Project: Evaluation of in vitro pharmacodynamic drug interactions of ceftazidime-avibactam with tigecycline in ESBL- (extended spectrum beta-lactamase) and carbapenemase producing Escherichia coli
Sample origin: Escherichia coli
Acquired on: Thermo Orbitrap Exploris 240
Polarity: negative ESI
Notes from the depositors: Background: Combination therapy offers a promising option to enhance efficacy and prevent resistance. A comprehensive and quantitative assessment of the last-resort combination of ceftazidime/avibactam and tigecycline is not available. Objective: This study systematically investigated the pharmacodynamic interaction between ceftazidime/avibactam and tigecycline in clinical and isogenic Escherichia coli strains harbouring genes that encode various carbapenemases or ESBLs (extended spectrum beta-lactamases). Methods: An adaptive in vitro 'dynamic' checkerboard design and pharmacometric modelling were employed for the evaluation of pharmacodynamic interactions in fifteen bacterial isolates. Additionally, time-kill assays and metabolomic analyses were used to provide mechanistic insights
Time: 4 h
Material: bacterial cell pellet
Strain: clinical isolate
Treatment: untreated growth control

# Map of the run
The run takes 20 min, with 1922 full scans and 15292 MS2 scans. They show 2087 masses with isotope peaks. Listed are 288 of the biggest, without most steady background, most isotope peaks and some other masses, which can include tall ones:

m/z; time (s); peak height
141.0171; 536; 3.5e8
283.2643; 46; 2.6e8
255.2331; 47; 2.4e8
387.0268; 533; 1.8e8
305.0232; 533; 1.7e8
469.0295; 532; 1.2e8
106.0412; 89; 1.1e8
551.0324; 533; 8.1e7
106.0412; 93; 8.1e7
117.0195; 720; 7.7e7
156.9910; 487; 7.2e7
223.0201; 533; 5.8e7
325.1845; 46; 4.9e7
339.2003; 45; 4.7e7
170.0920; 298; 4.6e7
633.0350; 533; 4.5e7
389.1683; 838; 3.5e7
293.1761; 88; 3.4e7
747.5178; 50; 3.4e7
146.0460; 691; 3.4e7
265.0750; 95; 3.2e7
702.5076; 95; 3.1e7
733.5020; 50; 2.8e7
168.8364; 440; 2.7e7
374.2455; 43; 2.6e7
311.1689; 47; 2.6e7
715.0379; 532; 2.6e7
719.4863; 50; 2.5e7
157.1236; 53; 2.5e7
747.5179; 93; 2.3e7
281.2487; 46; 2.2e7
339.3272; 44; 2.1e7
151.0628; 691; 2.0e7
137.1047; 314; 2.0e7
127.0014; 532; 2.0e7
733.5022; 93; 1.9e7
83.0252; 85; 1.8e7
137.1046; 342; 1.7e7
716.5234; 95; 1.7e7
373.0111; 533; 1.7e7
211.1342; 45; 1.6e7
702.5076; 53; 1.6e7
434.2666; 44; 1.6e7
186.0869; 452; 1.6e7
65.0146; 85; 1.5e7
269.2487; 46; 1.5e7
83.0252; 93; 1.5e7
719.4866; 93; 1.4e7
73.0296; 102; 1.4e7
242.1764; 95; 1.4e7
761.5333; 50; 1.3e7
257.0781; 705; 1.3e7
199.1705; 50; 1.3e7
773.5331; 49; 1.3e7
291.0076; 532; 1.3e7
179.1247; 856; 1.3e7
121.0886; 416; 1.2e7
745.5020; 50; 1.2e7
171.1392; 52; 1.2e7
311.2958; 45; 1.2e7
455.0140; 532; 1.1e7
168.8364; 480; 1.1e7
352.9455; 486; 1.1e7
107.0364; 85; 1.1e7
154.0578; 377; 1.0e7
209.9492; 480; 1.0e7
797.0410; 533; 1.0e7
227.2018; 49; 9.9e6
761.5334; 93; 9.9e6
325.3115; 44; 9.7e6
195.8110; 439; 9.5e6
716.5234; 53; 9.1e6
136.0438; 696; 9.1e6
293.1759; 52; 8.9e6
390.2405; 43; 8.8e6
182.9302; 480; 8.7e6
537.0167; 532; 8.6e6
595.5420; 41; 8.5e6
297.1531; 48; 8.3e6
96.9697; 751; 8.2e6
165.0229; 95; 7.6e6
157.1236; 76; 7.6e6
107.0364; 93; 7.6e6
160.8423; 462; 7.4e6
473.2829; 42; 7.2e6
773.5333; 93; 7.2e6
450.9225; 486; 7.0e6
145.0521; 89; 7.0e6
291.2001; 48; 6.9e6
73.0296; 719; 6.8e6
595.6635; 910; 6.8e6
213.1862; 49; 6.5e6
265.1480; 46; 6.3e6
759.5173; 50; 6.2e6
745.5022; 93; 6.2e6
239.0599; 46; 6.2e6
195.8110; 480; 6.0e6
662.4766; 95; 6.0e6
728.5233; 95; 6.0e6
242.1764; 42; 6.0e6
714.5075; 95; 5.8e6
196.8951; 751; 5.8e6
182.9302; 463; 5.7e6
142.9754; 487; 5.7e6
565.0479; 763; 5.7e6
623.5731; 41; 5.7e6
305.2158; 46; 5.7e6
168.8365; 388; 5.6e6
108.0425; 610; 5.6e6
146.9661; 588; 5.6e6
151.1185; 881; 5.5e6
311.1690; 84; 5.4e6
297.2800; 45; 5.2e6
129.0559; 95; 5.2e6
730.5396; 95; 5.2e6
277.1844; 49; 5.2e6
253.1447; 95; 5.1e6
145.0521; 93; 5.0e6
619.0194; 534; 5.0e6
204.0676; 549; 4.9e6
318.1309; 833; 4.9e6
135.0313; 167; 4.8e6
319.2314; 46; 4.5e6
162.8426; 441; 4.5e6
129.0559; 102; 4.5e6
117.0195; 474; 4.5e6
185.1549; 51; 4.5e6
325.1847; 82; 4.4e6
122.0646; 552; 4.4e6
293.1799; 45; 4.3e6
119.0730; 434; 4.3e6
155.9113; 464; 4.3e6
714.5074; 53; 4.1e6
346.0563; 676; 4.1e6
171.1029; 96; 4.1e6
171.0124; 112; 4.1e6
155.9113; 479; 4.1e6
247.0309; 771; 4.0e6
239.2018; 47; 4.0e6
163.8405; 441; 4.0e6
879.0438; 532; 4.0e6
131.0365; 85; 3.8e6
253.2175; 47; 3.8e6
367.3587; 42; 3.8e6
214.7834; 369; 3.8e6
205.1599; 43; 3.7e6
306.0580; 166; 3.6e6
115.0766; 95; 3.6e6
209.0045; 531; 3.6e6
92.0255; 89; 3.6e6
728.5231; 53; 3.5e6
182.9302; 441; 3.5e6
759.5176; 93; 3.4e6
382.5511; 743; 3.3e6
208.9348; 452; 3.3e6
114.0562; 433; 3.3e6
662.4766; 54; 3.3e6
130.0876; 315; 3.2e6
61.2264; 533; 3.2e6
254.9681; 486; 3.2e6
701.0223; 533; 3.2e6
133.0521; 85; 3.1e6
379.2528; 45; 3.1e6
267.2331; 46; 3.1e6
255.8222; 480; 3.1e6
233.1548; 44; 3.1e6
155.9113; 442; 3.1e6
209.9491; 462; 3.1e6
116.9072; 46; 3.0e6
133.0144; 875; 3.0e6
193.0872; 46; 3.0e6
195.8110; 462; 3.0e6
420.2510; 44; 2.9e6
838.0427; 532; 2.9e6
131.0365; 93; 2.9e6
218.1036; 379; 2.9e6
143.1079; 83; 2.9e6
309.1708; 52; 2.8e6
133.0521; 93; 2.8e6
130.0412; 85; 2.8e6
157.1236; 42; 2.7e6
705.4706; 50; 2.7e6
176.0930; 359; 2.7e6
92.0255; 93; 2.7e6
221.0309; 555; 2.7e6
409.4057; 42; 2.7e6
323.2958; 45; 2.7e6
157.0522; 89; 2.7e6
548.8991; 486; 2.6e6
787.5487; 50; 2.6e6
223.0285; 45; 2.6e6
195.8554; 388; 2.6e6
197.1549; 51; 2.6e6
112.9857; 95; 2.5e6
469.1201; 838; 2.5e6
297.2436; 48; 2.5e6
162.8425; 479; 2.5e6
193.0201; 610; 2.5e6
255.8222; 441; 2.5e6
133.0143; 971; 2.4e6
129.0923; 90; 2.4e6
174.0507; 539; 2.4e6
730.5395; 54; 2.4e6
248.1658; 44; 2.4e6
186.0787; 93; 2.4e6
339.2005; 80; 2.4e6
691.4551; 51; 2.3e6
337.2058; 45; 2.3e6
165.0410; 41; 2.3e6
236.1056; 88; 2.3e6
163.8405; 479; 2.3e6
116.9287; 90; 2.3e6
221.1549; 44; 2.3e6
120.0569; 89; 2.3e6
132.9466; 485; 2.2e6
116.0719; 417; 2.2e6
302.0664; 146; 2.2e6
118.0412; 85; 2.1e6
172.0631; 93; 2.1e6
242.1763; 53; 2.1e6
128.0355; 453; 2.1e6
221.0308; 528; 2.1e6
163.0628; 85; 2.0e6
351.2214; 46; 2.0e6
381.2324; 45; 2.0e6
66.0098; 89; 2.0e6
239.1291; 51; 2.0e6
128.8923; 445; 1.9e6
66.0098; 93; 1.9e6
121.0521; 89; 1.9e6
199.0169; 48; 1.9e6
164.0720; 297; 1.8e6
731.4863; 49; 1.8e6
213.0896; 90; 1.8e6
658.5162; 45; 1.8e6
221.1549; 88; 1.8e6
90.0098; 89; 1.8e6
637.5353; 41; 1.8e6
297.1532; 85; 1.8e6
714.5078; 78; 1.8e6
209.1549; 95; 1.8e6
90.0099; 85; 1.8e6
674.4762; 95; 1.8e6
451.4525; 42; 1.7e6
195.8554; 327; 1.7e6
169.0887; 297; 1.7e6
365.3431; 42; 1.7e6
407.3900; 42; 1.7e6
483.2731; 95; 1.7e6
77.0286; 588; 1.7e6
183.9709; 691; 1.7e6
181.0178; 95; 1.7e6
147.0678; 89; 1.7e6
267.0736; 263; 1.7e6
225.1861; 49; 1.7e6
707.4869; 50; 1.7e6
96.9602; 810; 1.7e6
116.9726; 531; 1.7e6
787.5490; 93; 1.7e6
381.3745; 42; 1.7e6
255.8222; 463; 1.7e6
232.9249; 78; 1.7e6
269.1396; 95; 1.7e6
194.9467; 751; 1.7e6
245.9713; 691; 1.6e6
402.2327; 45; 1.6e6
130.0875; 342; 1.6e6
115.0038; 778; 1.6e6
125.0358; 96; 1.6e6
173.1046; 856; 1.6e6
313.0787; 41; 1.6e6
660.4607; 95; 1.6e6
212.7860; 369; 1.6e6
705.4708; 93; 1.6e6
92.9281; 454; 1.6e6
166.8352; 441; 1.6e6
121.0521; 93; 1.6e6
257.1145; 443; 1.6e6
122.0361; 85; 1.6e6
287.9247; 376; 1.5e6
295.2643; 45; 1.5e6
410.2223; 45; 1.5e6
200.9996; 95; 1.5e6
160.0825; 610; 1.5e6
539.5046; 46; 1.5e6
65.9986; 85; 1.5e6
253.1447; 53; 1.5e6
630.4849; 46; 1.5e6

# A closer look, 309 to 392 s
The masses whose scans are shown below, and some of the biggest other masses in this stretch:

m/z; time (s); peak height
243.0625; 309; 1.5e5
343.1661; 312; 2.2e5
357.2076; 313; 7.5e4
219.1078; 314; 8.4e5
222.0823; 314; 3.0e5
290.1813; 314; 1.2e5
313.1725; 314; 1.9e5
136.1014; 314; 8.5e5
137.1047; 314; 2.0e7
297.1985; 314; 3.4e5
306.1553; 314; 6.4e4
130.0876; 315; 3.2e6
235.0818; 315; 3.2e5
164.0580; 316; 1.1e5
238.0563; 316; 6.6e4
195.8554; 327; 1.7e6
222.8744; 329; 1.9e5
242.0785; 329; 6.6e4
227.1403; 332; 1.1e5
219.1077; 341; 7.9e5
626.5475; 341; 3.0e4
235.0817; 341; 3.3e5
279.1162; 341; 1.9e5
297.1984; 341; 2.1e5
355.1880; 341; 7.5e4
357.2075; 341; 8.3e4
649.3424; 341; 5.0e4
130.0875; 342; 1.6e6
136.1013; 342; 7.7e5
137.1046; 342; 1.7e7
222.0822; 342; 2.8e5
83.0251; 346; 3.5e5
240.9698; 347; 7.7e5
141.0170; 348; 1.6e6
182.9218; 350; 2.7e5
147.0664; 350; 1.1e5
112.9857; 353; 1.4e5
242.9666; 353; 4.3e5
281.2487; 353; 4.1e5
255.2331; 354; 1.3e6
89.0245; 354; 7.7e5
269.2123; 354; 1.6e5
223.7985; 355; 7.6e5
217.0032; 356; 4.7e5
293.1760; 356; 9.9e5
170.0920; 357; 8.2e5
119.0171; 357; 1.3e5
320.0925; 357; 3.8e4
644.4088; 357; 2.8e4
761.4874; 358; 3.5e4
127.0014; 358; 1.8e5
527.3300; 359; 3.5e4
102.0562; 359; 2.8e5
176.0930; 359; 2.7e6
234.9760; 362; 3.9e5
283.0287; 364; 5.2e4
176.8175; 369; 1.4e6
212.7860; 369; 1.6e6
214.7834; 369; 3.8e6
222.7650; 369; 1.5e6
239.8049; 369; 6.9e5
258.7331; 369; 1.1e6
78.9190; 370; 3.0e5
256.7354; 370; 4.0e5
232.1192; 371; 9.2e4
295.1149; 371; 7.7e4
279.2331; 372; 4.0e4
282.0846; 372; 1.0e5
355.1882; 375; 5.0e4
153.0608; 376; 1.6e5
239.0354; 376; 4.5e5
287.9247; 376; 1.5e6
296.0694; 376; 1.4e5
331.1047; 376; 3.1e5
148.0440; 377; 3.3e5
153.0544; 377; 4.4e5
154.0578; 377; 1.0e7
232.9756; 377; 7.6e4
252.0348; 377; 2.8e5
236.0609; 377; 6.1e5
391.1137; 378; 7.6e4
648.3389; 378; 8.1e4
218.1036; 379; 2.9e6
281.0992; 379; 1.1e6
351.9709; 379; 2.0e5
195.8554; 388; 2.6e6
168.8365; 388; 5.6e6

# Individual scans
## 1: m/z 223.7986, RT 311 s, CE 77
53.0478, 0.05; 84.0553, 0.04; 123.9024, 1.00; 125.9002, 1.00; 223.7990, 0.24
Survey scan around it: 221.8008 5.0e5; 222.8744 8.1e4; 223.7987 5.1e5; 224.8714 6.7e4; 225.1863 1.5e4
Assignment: Reads as inorganic or metal-containing ion. A better scan would help confirm this. Confidence 0.78.

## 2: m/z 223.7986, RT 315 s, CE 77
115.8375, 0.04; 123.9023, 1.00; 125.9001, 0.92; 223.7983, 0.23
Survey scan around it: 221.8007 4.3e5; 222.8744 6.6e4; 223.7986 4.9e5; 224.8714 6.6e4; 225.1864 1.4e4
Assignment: Reads as inorganic or metal-containing ion. A better scan would help confirm this. Confidence 0.78.

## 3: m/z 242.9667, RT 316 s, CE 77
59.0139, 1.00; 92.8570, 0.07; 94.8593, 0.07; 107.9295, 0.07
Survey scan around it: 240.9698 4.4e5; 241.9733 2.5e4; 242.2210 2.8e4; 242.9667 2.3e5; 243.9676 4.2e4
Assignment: Tentative composition C9H8BrO3-. A better scan would help confirm this. Confidence 0.70.
Peaks: 59.0139: C2H3O2-

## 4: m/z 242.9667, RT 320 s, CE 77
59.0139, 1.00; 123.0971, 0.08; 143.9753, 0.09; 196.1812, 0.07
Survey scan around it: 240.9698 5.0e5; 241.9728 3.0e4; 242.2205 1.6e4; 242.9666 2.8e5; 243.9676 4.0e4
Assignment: C9H8BrO3-; most likely C9H9BrO3 as [M-H]-. No structure assigned. A better scan would help confirm this. Confidence 0.82.
Chance of each structure for C9H9BrO3 [M-H]-: (3-bromo-4-hydroxyphenyl)methyl acetate, CC(=O)OCc1ccc(O)c(Br)c1: 0.11; (3-bromo-2-hydroxyphenyl)methyl acetate, CC(=O)OCc1cccc(Br)c1O: 0.03; none of these: 0.86
Peaks: 59.0139: C2H3O2-

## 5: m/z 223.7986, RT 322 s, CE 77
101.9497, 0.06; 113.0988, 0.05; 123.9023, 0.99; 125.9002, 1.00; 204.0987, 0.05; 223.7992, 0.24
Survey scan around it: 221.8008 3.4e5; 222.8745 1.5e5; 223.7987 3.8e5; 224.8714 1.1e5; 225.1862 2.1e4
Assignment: Reads as inorganic or metal-containing ion. Confidence 0.65.

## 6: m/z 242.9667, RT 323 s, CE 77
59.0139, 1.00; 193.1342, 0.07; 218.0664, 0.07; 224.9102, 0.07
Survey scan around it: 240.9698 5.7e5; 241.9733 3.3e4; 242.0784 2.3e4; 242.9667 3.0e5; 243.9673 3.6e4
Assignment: Tentative composition C9H8BrO3-. A better scan would help confirm this. Confidence 0.70.
Chance of each structure for C9H9BrO3 [M-H]-: (3-bromo-4-hydroxyphenyl)methyl acetate, CC(=O)OCc1ccc(O)c(Br)c1: 0.14; none of these: 0.86
Peaks: 59.0139: C2H3O2-

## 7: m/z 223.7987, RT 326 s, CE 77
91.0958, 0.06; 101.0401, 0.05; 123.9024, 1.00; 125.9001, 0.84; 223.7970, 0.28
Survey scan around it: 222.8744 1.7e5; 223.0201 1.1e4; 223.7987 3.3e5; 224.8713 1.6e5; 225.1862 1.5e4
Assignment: Reads as inorganic or metal-containing ion. A better scan would help confirm this. Confidence 0.78.

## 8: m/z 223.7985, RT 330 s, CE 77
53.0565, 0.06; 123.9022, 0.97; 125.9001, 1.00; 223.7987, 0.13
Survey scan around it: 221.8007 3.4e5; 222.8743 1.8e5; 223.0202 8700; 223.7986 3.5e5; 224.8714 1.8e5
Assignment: Reads as inorganic or metal-containing ion. A better scan would help confirm this. Confidence 0.78.

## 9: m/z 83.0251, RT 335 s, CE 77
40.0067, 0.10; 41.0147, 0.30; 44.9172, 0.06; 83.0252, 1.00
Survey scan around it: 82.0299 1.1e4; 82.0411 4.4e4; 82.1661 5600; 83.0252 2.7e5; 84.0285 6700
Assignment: Ion formula C3H3N2O-; adduct and structure open. Confidence 1.00.
Chance of each structure for C3H4N2O [M-H]-: 1,3-Dihydroimidazol-2-one, O=c1[nH]cc[nH]1: 0.28; Cyanoacetamide, N#CCC(N)=O: 0.05; 4H-1,3-oxazol-5-imine, N=C1CN=CO1: 0.04; none of these: 0.63

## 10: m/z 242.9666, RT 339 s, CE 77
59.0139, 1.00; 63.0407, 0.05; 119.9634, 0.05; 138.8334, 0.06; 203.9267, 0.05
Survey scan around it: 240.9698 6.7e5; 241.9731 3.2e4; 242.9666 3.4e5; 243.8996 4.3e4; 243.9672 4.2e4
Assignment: Tentative composition C9H8BrO3-. A better scan would help confirm this. Confidence 0.70.
Chance of each structure for C9H9BrO3 [M-H]-: (3-bromo-4-hydroxyphenyl)methyl acetate, CC(=O)OCc1ccc(O)c(Br)c1: 0.14; none of these: 0.86
Peaks: 59.0139: C2H3O2-

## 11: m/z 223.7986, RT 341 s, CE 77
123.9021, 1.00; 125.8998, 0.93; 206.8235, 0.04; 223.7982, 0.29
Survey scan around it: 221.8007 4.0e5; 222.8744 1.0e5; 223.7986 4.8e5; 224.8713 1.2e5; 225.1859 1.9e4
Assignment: Reads as inorganic or metal-containing ion. A better scan would help confirm this. Confidence 0.78.

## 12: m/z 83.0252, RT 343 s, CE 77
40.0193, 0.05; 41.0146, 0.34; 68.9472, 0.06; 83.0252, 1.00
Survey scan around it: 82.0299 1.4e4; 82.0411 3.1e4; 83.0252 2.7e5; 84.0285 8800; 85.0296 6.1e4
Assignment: Ion formula C3H3N2O-; adduct and structure open. Confidence 1.00.
Chance of each structure for C3H4N2O [M-H]-: 1,3-Dihydroimidazol-2-one, O=c1[nH]cc[nH]1: 0.28; Cyanoacetamide, N#CCC(N)=O: 0.04; 4H-1,3-oxazol-5-imine, N=C1CN=CO1: 0.04; none of these: 0.64
Peaks: 83.0252: C3H3N2O- (precursor); 40.0193: C2H2N- (HNCO lost)

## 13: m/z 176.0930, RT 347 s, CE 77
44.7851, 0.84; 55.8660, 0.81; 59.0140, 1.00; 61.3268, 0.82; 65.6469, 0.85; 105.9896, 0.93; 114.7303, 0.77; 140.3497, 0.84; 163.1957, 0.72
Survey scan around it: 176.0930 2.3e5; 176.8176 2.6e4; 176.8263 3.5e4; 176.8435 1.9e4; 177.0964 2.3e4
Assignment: Tentative composition C7H14NO4-. Some main peaks are unassigned, so the spectrum may be mixed.

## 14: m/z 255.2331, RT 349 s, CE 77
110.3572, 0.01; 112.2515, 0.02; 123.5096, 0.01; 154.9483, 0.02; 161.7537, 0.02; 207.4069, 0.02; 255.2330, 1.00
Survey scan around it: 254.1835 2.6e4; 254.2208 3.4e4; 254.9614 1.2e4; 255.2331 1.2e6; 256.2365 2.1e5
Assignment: Ion formula C16H31O2-; adduct and structure open. A better scan would help confirm this.

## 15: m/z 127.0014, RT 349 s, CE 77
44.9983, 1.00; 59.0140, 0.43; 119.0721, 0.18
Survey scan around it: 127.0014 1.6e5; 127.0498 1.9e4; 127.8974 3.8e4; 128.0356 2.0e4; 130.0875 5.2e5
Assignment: Likely salt cluster ion: C3H4O4Na-. A better scan would help confirm this. Confidence 0.95.

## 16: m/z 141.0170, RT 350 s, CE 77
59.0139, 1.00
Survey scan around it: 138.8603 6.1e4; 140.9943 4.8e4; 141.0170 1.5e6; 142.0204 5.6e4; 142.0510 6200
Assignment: Tentative composition C4H6NaO4-. This ion alone may not settle the call. Confidence 0.82.
Peaks: 59.0139: C2H3O2- (C2H3NaO2 lost)

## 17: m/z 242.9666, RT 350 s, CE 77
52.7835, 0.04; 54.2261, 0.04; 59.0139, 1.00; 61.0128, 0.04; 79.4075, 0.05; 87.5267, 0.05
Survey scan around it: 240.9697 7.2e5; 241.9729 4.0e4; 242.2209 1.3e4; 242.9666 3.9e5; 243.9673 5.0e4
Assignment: Tentative composition C9H8BrO3-. A better scan would help confirm this. Confidence 0.70.
Peaks: 59.0139: C2H3O2-

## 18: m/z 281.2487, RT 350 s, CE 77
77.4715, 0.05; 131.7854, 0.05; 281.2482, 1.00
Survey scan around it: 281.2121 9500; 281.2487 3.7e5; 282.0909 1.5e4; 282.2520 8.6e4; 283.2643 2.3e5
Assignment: Ion formula C18H33O2-; adduct and structure open. A better scan would help confirm this.

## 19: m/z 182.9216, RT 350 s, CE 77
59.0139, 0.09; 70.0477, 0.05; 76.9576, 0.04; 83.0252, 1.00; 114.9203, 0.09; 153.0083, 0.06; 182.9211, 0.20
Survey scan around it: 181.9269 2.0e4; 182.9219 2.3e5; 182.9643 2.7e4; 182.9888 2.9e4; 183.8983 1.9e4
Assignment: No annotation.

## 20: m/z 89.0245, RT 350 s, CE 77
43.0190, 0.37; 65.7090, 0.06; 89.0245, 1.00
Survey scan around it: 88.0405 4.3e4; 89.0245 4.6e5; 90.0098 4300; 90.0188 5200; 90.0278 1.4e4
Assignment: Ion formula C3H5O3-; adduct and structure open. A better scan would help confirm this. Confidence 0.98.
Peaks: 89.0245: C3H5O3- (precursor); 43.0190: C2H3O- (CH2O2 lost)

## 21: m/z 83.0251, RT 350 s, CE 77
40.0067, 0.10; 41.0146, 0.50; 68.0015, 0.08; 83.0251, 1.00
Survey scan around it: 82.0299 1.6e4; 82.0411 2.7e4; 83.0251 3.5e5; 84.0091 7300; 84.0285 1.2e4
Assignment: C3H3N2O-; most likely C3H4N2O as [M-H]-. No structure assigned. Confidence 0.99.
Chance of each structure for C3H4N2O [M-H]-: N-cyanoacetamide, CC(=O)NC#N: 0.43; none of these: 0.57
Peaks: 83.0251: C3H3N2O- (precursor); 68.0015: C2N2O-•

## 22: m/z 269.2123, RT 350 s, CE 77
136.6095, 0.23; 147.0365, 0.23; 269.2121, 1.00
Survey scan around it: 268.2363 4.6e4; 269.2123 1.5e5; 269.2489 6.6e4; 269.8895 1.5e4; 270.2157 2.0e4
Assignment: Tentative composition C16H29O3-. A better scan would help confirm this.

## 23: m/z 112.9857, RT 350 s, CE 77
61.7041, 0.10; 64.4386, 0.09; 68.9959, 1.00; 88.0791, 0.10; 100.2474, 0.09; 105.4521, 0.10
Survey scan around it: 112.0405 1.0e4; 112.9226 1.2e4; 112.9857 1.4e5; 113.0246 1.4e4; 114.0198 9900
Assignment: C2F3O2-; most likely C2HF3O2 as [M-H]-. No structure assigned. Confidence 0.90. Likely class: Carboxylic acids and derivatives. A better scan would help confirm this.
Chance of each structure for C2HF3O2 [M-H]-: Trifluoroacetic acid, O=C(O)C(F)(F)F: 0.39; 2,2-difluoro-2-hydroxyacetyl fluoride, O=C(F)C(O)(F)F: 0.09; 3,3,4-trifluorodioxetane, FC1OOC1(F)F: 0.04; none of these: 0.48
Peaks: 68.9959: CF3- (CO2 lost)

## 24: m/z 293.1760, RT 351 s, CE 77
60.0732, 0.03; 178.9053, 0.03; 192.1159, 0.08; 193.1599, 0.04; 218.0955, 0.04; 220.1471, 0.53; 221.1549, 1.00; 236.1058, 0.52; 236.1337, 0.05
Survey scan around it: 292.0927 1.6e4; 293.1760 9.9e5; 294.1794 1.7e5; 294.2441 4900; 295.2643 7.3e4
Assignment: Ion C17H25O4-; neutral C15H22O2, RDBE 5; structure open.
Peaks: 236.1058: C13H16O4-•; 221.1549: C14H21O2- (C3H4O2 lost); 220.1471: C14H20O2-•; 193.1599: C13H21O-

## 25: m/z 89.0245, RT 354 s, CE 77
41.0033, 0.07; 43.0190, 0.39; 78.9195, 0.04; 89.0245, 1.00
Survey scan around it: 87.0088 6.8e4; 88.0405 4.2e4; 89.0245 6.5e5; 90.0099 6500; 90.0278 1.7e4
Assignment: Ion formula C3H5O3-; adduct and structure open. Confidence 1.00.
Peaks: 89.0245: C3H5O3- (precursor); 43.0190: C2H3O- (CH2O2 lost); 41.0033: C2HO- (CH4O2 lost)

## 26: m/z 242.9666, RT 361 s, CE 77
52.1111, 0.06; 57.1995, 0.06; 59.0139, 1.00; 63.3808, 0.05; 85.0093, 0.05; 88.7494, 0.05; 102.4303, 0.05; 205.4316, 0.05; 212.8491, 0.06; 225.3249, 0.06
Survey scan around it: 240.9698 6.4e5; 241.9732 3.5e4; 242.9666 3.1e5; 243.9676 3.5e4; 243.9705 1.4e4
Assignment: C9H8BrO3-; most likely C9H9BrO3 as [M-H]-. No structure assigned. A better scan would help confirm this. Confidence 0.82.
Chance of each structure for C9H9BrO3 [M-H]-: (3-bromo-4-hydroxyphenyl)methyl acetate, CC(=O)OCc1ccc(O)c(Br)c1: 0.15; (3-bromo-2-hydroxyphenyl)methyl acetate, CC(=O)OCc1cccc(Br)c1O: 0.03; none of these: 0.82
Peaks: 59.0139: C2H3O2-

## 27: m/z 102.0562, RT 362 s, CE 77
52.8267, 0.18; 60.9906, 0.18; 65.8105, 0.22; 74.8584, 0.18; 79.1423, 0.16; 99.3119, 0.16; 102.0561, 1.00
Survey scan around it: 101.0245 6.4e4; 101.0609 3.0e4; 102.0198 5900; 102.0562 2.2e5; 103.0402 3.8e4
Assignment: Ion formula C4H8NO2-; adduct and structure open. A better scan would help confirm this. Some main peaks are unassigned, so the spectrum may be mixed.

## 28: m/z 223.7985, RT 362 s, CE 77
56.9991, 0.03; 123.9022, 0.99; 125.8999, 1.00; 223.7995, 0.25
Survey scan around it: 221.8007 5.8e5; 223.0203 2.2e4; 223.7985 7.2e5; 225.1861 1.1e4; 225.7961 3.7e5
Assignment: Reads as inorganic or metal-containing ion. A better scan would help confirm this. Confidence 0.78.

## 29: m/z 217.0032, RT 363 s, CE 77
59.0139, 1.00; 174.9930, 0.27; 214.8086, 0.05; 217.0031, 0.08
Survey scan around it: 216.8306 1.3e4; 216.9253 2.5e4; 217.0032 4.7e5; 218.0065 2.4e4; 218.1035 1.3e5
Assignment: Tentative composition C4H9O8S-. This ion alone may not settle the call. Confidence 0.73.
Peaks: 217.0031: C4H9O8S- (precursor); 59.0139: C2H3O2-

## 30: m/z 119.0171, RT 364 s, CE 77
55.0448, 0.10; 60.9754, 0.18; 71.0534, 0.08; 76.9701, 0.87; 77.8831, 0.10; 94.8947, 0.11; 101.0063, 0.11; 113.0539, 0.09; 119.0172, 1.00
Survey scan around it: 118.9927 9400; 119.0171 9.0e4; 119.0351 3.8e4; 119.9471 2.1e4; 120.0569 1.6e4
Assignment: Tentative composition C4H7O2S-. Confidence 0.51. Likely class: Sulfonyls.
Peaks: 119.0172: C4H7O2S- (precursor); 101.0063: C4H5OS- (H2O lost); 76.9701: CHO2S- (C3H6 lost); 60.9754: CHOS- (C3H6O lost)

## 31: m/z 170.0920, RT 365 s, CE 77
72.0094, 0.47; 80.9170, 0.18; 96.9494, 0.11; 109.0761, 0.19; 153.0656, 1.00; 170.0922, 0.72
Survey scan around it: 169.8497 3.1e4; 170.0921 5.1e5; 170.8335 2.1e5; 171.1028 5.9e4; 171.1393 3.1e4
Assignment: Losses from the precursor: NH3 to 153.0656.

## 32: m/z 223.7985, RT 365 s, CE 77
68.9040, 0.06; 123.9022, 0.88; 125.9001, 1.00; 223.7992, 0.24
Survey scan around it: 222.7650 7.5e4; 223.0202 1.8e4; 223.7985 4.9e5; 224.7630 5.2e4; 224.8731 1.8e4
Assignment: Reads as inorganic or metal-containing ion. A better scan would help confirm this. Confidence 0.78.

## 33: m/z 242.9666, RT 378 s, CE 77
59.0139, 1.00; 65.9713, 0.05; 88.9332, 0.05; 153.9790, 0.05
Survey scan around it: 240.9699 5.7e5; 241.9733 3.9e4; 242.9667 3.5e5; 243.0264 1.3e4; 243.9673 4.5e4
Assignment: C9H8BrO3-; most likely C9H9BrO3 as [M-H]-. No structure assigned. A better scan would help confirm this. Confidence 0.82.
Chance of each structure for C9H9BrO3 [M-H]-: (3-bromo-4-hydroxyphenyl)methyl acetate, CC(=O)OCc1ccc(O)c(Br)c1: 0.11; (3-bromo-2-hydroxyphenyl)methyl acetate, CC(=O)OCc1cccc(Br)c1O: 0.03; none of these: 0.86
Peaks: 59.0139: C2H3O2-

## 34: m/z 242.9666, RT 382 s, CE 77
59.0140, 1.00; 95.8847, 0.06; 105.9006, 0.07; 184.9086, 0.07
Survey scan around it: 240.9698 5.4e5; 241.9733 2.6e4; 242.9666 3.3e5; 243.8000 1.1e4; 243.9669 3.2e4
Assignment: C9H8BrO3-; most likely C9H9BrO3 as [M-H]-. No structure assigned. Confidence 0.88.
Chance of each structure for C9H9BrO3 [M-H]-: (3-bromo-4-hydroxyphenyl)methyl acetate, CC(=O)OCc1ccc(O)c(Br)c1: 0.14; (3-bromo-2-hydroxyphenyl)methyl acetate, CC(=O)OCc1cccc(Br)c1O: 0.04; none of these: 0.82
Peaks: 59.0140: C2H3O2-

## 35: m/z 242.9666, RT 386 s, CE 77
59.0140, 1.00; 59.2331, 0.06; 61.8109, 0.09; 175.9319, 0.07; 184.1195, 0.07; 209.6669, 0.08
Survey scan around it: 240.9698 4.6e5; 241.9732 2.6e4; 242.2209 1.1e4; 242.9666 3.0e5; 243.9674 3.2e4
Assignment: C9H8BrO3-; most likely C9H9BrO3 as [M-H]-. No structure assigned. A better scan would help confirm this. Confidence 0.82.
Chance of each structure for C9H9BrO3 [M-H]-: (3-bromo-4-hydroxyphenyl)methyl acetate, CC(=O)OCc1ccc(O)c(Br)c1: 0.11; (3-bromo-2-hydroxyphenyl)methyl acetate, CC(=O)OCc1cccc(Br)c1O: 0.03; none of these: 0.86
Peaks: 59.0140: C2H3O2-

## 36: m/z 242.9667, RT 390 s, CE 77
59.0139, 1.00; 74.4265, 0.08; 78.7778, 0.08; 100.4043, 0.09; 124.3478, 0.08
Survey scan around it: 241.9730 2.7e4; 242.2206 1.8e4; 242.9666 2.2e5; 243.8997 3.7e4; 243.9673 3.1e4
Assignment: C9H8BrO3-; most likely C9H9BrO3 as [M-H]-. No structure assigned. A better scan would help confirm this. Confidence 0.82.
Chance of each structure for C9H9BrO3 [M-H]-: (3-bromo-4-hydroxyphenyl)methyl acetate, CC(=O)OCc1ccc(O)c(Br)c1: 0.11; (3-bromo-2-hydroxyphenyl)methyl acetate, CC(=O)OCc1cccc(Br)c1O: 0.03; none of these: 0.86
Peaks: 59.0139: C2H3O2-

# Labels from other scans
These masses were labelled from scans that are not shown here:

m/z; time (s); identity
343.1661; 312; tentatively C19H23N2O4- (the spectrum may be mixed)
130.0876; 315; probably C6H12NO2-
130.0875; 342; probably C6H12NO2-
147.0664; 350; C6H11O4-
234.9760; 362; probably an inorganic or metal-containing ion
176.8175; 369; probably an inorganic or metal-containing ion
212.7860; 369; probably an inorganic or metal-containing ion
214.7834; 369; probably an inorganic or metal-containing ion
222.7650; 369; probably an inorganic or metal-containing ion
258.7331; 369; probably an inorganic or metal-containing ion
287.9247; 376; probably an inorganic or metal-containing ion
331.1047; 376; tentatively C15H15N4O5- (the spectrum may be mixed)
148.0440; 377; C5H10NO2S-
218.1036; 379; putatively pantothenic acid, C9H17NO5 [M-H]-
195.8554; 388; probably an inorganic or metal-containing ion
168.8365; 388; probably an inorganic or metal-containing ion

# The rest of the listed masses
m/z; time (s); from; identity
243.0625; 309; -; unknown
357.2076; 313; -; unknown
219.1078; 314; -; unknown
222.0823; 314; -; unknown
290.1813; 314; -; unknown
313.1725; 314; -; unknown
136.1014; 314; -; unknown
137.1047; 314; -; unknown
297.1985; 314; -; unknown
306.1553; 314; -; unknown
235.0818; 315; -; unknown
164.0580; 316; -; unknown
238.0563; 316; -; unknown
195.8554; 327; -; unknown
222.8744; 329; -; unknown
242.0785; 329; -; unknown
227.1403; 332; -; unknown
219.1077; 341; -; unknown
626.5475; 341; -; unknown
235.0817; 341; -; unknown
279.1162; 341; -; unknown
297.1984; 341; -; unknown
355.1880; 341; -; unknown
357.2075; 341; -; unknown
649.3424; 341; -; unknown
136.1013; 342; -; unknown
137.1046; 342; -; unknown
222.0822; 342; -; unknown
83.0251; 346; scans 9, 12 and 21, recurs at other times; probably C3H4N2O [M-H]- (perhaps background, or a peak's tail)
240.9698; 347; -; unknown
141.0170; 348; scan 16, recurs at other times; tentatively C4H6NaO4- (perhaps background, or a peak's tail)
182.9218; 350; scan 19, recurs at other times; unknown (perhaps background, or a peak's tail)
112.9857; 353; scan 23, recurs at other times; probably C2HF3O2 [M-H]- (perhaps background, or a peak's tail)
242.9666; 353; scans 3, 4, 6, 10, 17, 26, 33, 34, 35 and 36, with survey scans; probably an isotope peak of 240.9698, and not the ion that its scan alone suggests
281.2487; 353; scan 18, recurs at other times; probably C18H33O2- (perhaps background, or a peak's tail)
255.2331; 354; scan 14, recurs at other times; probably C16H31O2- (perhaps background, or a peak's tail)
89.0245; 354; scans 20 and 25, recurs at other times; probably C3H5O3- (perhaps background, or a peak's tail)
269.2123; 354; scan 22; tentatively C16H29O3-
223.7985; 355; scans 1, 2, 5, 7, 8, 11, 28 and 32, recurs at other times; probably an inorganic or metal-containing ion (perhaps background, or a peak's tail)
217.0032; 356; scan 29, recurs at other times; tentatively C4H9O8S- (perhaps background, or a peak's tail)
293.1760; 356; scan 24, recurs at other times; C17H25O4- (perhaps background, or a peak's tail)
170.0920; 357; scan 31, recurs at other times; unknown (perhaps background, or a peak's tail)
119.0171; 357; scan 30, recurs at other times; tentatively C4H7O2S- (perhaps background, or a peak's tail)
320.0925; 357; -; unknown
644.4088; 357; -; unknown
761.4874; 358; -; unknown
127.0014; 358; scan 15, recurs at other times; probably a salt cluster ion (perhaps background, or a peak's tail)
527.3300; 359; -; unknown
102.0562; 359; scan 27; probably C4H8NO2- (the spectrum may be mixed)
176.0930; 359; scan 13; tentatively C7H14NO4- (the spectrum may be mixed)
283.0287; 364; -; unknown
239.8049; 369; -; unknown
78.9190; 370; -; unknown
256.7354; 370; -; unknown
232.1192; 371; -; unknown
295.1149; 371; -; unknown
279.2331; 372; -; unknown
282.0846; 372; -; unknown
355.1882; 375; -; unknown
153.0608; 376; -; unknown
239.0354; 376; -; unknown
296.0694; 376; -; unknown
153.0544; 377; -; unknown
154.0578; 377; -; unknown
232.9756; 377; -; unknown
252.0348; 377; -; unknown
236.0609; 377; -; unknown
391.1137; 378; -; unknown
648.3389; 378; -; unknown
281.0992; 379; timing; probably [M+NO3]- of the molecule that gives 218.1036 (putatively pantothenic acid)
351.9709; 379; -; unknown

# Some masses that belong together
- At 379 s, 2 masses probably come from one molecule, putatively pantothenic acid (C9H17NO5): 218.1036 [M-H]- and 281.0992 [M+NO3]-.